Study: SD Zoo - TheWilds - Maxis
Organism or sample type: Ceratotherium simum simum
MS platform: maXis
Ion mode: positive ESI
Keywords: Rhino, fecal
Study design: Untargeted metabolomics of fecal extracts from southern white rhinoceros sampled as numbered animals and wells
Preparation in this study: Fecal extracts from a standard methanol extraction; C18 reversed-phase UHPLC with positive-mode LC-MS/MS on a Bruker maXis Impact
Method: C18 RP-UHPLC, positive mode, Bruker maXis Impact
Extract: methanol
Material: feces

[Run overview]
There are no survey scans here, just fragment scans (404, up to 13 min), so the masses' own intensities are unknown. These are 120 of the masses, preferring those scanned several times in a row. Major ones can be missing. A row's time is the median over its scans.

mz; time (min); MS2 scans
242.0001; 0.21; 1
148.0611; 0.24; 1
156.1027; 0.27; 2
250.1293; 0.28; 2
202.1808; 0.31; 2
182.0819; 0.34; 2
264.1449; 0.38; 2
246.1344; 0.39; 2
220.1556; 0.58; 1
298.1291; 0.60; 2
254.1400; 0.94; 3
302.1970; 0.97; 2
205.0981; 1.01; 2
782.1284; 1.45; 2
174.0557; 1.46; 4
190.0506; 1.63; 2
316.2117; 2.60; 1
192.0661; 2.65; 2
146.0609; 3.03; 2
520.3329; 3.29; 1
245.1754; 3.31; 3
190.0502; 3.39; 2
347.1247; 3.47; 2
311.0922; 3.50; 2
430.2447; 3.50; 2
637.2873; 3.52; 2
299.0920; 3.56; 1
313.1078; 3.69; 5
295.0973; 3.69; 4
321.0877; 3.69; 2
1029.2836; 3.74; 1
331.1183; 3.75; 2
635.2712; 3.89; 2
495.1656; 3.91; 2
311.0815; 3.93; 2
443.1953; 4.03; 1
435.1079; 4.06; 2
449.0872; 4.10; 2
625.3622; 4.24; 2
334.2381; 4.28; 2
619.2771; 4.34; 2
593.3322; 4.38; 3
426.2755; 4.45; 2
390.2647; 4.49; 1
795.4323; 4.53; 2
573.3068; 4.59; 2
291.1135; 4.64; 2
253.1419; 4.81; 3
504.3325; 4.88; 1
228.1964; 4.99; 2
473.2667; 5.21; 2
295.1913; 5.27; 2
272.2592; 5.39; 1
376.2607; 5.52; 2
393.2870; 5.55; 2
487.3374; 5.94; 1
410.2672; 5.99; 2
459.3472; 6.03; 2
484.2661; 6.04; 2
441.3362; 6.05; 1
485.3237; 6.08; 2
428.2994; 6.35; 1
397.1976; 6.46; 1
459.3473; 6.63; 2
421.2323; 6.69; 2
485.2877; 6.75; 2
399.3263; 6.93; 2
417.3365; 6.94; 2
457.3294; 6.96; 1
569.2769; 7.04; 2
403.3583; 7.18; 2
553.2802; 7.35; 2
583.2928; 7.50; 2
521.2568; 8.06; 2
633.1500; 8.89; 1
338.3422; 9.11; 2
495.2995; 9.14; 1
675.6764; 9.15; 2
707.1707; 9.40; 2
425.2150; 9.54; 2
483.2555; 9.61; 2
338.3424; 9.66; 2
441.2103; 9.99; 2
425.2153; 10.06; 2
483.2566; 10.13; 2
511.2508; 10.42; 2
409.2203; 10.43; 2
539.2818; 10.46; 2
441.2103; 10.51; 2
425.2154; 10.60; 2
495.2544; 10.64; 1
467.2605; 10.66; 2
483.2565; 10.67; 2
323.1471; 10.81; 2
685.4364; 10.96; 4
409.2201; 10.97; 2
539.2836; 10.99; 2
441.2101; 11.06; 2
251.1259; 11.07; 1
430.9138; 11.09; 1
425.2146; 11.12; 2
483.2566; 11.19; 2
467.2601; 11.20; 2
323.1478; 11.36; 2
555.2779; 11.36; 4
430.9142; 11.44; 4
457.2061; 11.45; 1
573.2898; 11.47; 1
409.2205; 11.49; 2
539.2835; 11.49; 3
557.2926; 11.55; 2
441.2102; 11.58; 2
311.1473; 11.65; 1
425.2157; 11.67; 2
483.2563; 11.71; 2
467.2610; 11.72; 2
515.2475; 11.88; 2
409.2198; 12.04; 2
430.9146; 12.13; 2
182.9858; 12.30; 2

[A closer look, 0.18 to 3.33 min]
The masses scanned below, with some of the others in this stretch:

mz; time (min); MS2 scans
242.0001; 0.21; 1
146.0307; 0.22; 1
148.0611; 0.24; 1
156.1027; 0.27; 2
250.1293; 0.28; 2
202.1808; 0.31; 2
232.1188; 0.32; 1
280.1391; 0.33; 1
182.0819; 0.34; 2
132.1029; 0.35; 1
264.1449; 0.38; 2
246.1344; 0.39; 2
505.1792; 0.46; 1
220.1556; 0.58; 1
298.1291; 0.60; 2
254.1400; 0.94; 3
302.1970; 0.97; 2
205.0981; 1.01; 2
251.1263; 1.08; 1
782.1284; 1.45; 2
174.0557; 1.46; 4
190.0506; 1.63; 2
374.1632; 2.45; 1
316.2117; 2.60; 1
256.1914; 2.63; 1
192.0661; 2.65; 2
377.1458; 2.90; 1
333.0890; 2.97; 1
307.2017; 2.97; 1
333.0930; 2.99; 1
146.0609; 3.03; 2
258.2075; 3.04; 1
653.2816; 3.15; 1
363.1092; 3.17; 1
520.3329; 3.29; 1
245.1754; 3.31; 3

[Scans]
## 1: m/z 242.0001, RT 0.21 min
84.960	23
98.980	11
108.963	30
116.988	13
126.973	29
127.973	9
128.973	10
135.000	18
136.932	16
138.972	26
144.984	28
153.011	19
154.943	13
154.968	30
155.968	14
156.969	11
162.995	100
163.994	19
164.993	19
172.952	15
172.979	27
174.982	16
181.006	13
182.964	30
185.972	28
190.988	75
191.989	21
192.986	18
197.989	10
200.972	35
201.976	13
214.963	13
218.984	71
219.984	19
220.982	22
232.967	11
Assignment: Likely inorganic or metal-containing ion. (p = 0.80)

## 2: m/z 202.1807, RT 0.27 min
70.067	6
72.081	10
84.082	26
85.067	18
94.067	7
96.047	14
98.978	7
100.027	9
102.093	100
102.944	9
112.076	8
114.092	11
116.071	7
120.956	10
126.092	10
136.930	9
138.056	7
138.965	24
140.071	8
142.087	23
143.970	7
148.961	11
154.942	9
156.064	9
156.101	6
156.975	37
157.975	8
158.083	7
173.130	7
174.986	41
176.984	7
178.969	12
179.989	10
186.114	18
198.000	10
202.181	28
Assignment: [M+H]+ of C11H23NO2; a weak lead is 4-Hydroxy-1-(2-hydroxyethyl)-2,2,6,6-tetramethylpiperidine, CC1(C)CC(O)CC(C)(C)N1CCO or something close to it. Some main peaks are unassigned, so the spectrum may be mixed.

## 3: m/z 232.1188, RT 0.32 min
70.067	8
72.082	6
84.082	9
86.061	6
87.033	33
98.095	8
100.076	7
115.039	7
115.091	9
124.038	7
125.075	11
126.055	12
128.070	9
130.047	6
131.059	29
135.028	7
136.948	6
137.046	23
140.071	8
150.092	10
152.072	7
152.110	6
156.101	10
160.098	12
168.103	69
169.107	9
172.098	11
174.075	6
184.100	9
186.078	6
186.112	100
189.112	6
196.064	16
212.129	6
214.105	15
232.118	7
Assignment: Tentatively CC(C)C(C(=O)O)N1CC(O)CC1C(=O)O (C10H17NO5, [M+H]+). (p = 0.55).
Ranked candidates for C10H17NO5 [M+H]+: 0.55 CC(C)C(C(=O)O)N1CC(O)CC1C(=O)O | 0.04 O=C(O)C1CCCN2C(CO)C(O)C(O)C12 | 0.03 O=C(O)CCCCN1CC(=O)C(O)C1CO | 0.38 none of these
Peaks: 70.067 = C4H8N+ | 72.082 = C4H10N+ | 84.082 = C5H10N+ | 86.061 = C4H8NO+ | 100.076 = C5H10NO+ | 115.039 = C5H7O3+ | 126.055 = C6H8NO2+ | 137.046 = C4H9O5+ | 140.071 = C7H10NO2+ | 150.092 = C9H12NO+ | 152.072 = C8H10NO2+ | 160.098 = C7H14NO3+ | 168.103 = C9H14NO2+ | 172.098 = C8H14NO3+ | 186.078 = C8H12NO4+ | 186.112 = C9H16NO3+ | 189.112 = C9H17O4+ | 232.118 = precursor

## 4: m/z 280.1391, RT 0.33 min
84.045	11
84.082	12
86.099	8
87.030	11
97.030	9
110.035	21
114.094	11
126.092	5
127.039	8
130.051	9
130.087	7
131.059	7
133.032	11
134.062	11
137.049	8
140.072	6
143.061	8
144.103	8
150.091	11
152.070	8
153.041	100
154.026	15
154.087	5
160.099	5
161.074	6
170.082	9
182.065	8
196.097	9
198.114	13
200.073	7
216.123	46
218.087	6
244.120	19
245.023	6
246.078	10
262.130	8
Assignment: Best ion formula, uncertain: C11H22NO7+. (p = 0.70). Likely class: Carboxylic acids and derivatives.
Ranked candidates for C11H21NO7 [M+H]+: 0.09 CC(C)C(NCC(=O)C(O)C(O)C(O)CO)C(=O)O | 0.08 N-(1-Deoxy-1-fructosyl)valine, CC(C)C(NCC1(O)OC(CO)C(O)C1O)C(=O)O | 0.06 CC(C)C(NC(C=O)C(O)C(O)C(O)CO)C(=O)O | 0.77 none of these
Peaks: 84.045 = C4H6NO+ | 84.082 = C5H10N+ | 97.030 = C5H5O2+ | 126.092 = C7H12NO+ | 127.039 = C6H7O3+ | 130.051 = C5H8NO3+ | 130.087 = C6H12NO2+ | 134.062 = C8H8NO+ | 140.072 = C7H10NO2+ | 144.103 = C7H14NO2+ | 150.091 = C9H12NO+ | 153.041 = C4H9O6+ | 154.087 = C8H12NO2+ | 160.099 = C7H14NO3+ | 170.082 = C8H12NO3+ | 196.097 = C10H14NO3+ | 198.114 = C10H16NO3+ | 216.123 = C10H18NO4+ | 244.120 = C11H18NO5+ | 262.130 = C11H20NO6+

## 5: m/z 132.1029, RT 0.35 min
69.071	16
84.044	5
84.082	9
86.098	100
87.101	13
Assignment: [M+H]+ of C6H13NO2; a weak lead is Leucine, CC(C)CC(N)C(=O)O or something close to it. (p = 0.63). Likely class: Carboxylic acids and derivatives.
Peaks: 69.071 = C5H9+ | 84.082 = C5H10N+ | 86.098 = C5H12N+

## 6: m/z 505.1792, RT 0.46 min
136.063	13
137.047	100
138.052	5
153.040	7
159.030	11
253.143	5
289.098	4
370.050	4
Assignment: Best ion formula, uncertain: C20H25N8O8+. (p = 0.70). Likely class: Purine nucleosides.
Peaks: 153.040 = C4H9O6+ | 159.030 = C6H7O5+

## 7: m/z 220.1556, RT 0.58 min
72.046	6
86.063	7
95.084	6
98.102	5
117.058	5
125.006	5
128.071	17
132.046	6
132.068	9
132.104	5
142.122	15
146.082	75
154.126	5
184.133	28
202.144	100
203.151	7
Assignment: Tentatively Miglustat, CCCCN1CC(O)C(O)C(O)C1CO (C10H21NO4, [M+H]+). (p = 0.51).
Ranked candidates for C10H21NO4 [M+H]+: 0.51 Miglustat, CCCCN1CC(O)C(O)C(O)C1CO | 0.04 CCCCCN1CC(O)C(O)C(O)C1O (in silico) | 0.45 none of these
Peaks: 72.046 = C3H6NO+ | 132.104 = C6H14NO2+ | 146.082 = C6H12NO3+ | 184.133 = C10H18NO2+ | 202.144 = C10H20NO3+

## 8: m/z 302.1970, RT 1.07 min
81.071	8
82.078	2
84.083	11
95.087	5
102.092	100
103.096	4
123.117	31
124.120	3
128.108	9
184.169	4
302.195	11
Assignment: Tentatively CC1(C)CC(OC(=O)CCC(=O)O)CC(C)(C)N1CCO (C15H27NO5, [M+H]+). (p = 0.66).
Ranked candidates for C15H27NO5 [M+H]+: 0.66 CC1(C)CC(OC(=O)CCC(=O)O)CC(C)(C)N1CCO | 0.05 CC1(C)CC(O)CC(C)(C)N1CCOC(=O)CCC(=O)O | 0.04 CCON1C(C)(C)CC(OC(=O)CCC(=O)O)CC1(C)C | 0.03 CC(O)N1C(C)(C)CC(OC(=O)CCC(=O)O)CC1(C)C | 0.22 none of these
Peaks: 81.071 = C6H9+ | 84.083 = C5H10N+ | 95.087 = C7H11+ | 102.092 = C5H12NO+ | 123.117 = C9H15+ | 128.108 = C7H14NO+

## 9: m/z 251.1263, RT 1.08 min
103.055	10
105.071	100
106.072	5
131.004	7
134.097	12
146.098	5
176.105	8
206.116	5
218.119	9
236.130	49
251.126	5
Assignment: Fragments with one fitting formula: 134.097 C9H12N+. No formula scored well. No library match.

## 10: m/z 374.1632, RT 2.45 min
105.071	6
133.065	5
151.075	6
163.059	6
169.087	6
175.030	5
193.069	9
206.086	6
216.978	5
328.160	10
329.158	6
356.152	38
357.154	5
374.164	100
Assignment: C17H28NO6S+; most likely C17H27NO6S as [M+H]+. No structure assigned.

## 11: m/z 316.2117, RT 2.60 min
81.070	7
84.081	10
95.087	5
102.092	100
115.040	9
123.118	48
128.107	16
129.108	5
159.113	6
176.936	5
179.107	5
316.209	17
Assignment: C16H30NO5+; most likely C16H29NO5 as [M+H]+. No structure assigned. (p = 0.89). Likely class: Fatty Acyls.
Ranked candidates for C16H29NO5 [M+H]+: 0.11 COC(=O)CCC(=O)OCCN1C(C)(C)CC(O)CC1(C)C | 0.03 CC1(C)CC(OC(=O)CCCC(=O)O)CC(C)(C)N1CCO (in silico) | 0.03 COC(=O)CCC(=O)OC1CC(C)(C)N(CCO)C(C)(C)C1 (in silico) | 0.83 none of these
Peaks: 81.070 = C6H9+ | 84.081 = C5H10N+ | 95.087 = C7H11+ | 102.092 = C5H12NO+ | 115.040 = C5H7O3+ | 123.118 = C9H15+ | 128.107 = C7H14NO+

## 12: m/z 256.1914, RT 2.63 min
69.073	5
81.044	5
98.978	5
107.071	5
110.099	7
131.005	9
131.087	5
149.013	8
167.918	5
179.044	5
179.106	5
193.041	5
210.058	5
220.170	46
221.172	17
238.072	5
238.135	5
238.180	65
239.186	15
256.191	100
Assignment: C14H26NO3+; most likely C14H25NO3 as [M+H]+. No structure assigned. (p = 0.78).
Peaks: 107.071 = C4H11O3+ | 131.087 = C10H11+ | 220.170 = C14H22NO+ | 238.180 = C14H24NO2+ | 256.191 = precursor

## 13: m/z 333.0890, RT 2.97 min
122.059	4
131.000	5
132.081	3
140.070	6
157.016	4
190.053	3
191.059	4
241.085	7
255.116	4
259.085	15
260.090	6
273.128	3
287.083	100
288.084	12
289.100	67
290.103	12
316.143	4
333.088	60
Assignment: C19H13N2O4+; most likely C19H12N2O4 as [M+H]+. No structure assigned. (p = 0.84).
Ranked candidates for C19H12N2O4 [M+H]+: 0.13 O=C(O)C1=C2C(O)=Nc3cccc(c32)C2(C1)C(O)=Nc1ccccc12 | 0.07 O=C(O)c1c2[nH]c3ccc(O)cc3c2cc2[nH]c3ccc(O)cc3c12 | 0.80 none of these
Peaks: 287.083 = C18H11N2O2+ | 289.100 = C18H13N2O2+ | 333.088 = precursor

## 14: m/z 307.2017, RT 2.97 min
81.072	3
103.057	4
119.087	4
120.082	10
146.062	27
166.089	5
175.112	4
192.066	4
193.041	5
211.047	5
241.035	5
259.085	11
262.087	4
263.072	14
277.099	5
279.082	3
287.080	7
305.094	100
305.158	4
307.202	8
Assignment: Fragments with one fitting formula: 166.089 C9H12NO2+, 120.082 C8H10N+. No formula scored well. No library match.

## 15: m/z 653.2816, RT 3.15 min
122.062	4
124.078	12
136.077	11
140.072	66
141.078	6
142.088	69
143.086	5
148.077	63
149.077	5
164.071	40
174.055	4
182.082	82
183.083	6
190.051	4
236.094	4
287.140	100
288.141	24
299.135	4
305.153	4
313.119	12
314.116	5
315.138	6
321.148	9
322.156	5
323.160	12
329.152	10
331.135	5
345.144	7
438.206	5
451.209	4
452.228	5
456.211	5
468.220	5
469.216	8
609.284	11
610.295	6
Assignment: Best ion formula, uncertain: C33H41N4O10+. (p = 0.52).
Peaks: 124.078 = C7H10NO+ | 136.077 = C8H10NO+ | 140.072 = C7H10NO2+ | 142.088 = C7H12NO2+ | 143.086 = C11H11+ | 148.077 = C9H10NO+ | 164.071 = C9H10NO2+ | 182.082 = C9H12NO3+ | 287.140 = C16H19N2O3+ | 313.119 = C17H17N2O4+ | 314.116 = C16H16N3O4+ | 315.138 = C17H19N2O4+ | 321.148 = C16H21N2O5+ | 322.156 = C19H20N3O2+ | 329.152 = C18H21N2O4+ | 456.211 = C31H26N3O+ | 468.220 = C30H30NO4+ | 469.216 = C29H29N2O4+

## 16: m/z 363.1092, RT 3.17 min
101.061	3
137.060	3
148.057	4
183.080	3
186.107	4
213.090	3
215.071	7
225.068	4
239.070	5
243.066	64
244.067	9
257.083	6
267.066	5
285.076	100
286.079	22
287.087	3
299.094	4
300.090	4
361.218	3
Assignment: C18H19O8+; most likely C18H18O8 as [M+H]+. No structure assigned. (p = 0.85).
Peaks: 215.071 = C13H11O3+ | 239.070 = C15H11O3+ | 243.066 = C14H11O4+ | 257.083 = C15H13O4+ | 267.066 = C16H11O4+ | 285.076 = C16H13O5+ | 299.094 = C17H15O5+

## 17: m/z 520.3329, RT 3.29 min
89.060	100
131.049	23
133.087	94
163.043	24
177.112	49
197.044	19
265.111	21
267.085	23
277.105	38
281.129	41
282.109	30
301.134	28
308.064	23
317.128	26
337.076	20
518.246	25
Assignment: Best ion formula, uncertain: C22H50NO12+.

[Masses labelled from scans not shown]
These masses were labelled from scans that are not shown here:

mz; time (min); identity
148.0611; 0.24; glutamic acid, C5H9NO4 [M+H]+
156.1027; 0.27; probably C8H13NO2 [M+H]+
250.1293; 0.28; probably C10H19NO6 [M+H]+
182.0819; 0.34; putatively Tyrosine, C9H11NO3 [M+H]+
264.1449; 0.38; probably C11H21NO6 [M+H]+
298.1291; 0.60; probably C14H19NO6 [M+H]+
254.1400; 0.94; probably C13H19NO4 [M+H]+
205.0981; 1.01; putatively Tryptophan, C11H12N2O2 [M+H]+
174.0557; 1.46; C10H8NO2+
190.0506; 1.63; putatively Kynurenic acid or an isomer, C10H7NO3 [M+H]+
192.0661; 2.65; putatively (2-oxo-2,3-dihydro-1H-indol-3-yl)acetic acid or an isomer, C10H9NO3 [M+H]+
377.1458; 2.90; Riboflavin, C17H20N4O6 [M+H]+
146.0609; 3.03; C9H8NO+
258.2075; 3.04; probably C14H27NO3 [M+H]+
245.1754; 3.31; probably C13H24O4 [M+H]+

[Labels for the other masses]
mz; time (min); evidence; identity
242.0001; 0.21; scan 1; probably an inorganic or metal-containing ion
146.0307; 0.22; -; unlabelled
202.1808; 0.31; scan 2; tentatively 4-Hydroxy-1-(2-hydroxyethyl)-2,2,6,6-tetramethylpiperidine or an isomer, C11H23NO2 [M+H]+ (the spectrum may be mixed), usually a lab contaminant
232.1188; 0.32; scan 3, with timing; tentatively CC(C)C(C(=O)O)N1CC(O)CC1C(=O)O, C10H17NO5 [M+H]+, though it may just be [M+H-H2O]+ of the molecule that gives 250.1293 (C10H19NO6)
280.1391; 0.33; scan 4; tentatively C11H22NO7+
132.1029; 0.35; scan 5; tentatively Leucine or an isomer, C6H13NO2 [M+H]+
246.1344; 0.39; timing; probably [M+H-H2O]+ of the molecule that gives 264.1449 (C11H21NO6)
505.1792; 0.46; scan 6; tentatively C20H25N8O8+
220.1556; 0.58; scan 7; tentatively Miglustat, C10H21NO4 [M+H]+
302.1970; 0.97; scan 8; tentatively CC1(C)CC(OC(=O)CCC(=O)O)CC(C)(C)N1CCO, C15H27NO5 [M+H]+, usually a lab contaminant
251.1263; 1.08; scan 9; unlabelled
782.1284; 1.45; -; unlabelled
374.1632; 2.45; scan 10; probably C17H27NO6S [M+H]+
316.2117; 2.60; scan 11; probably C16H29NO5 [M+H]+
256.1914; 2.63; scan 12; probably C14H25NO3 [M+H]+
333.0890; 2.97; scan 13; probably C19H12N2O4 [M+H]+
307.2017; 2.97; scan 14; unlabelled
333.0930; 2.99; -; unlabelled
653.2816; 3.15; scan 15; tentatively C33H41N4O10+
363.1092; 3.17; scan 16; probably C18H18O8 [M+H]+
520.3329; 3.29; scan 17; tentatively C22H50NO12+

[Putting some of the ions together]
- At 0.38 min, 2 masses probably come from one molecule, C11H21NO6: 264.1449 [M+H]+ and 246.1344 [M+H-H2O]+.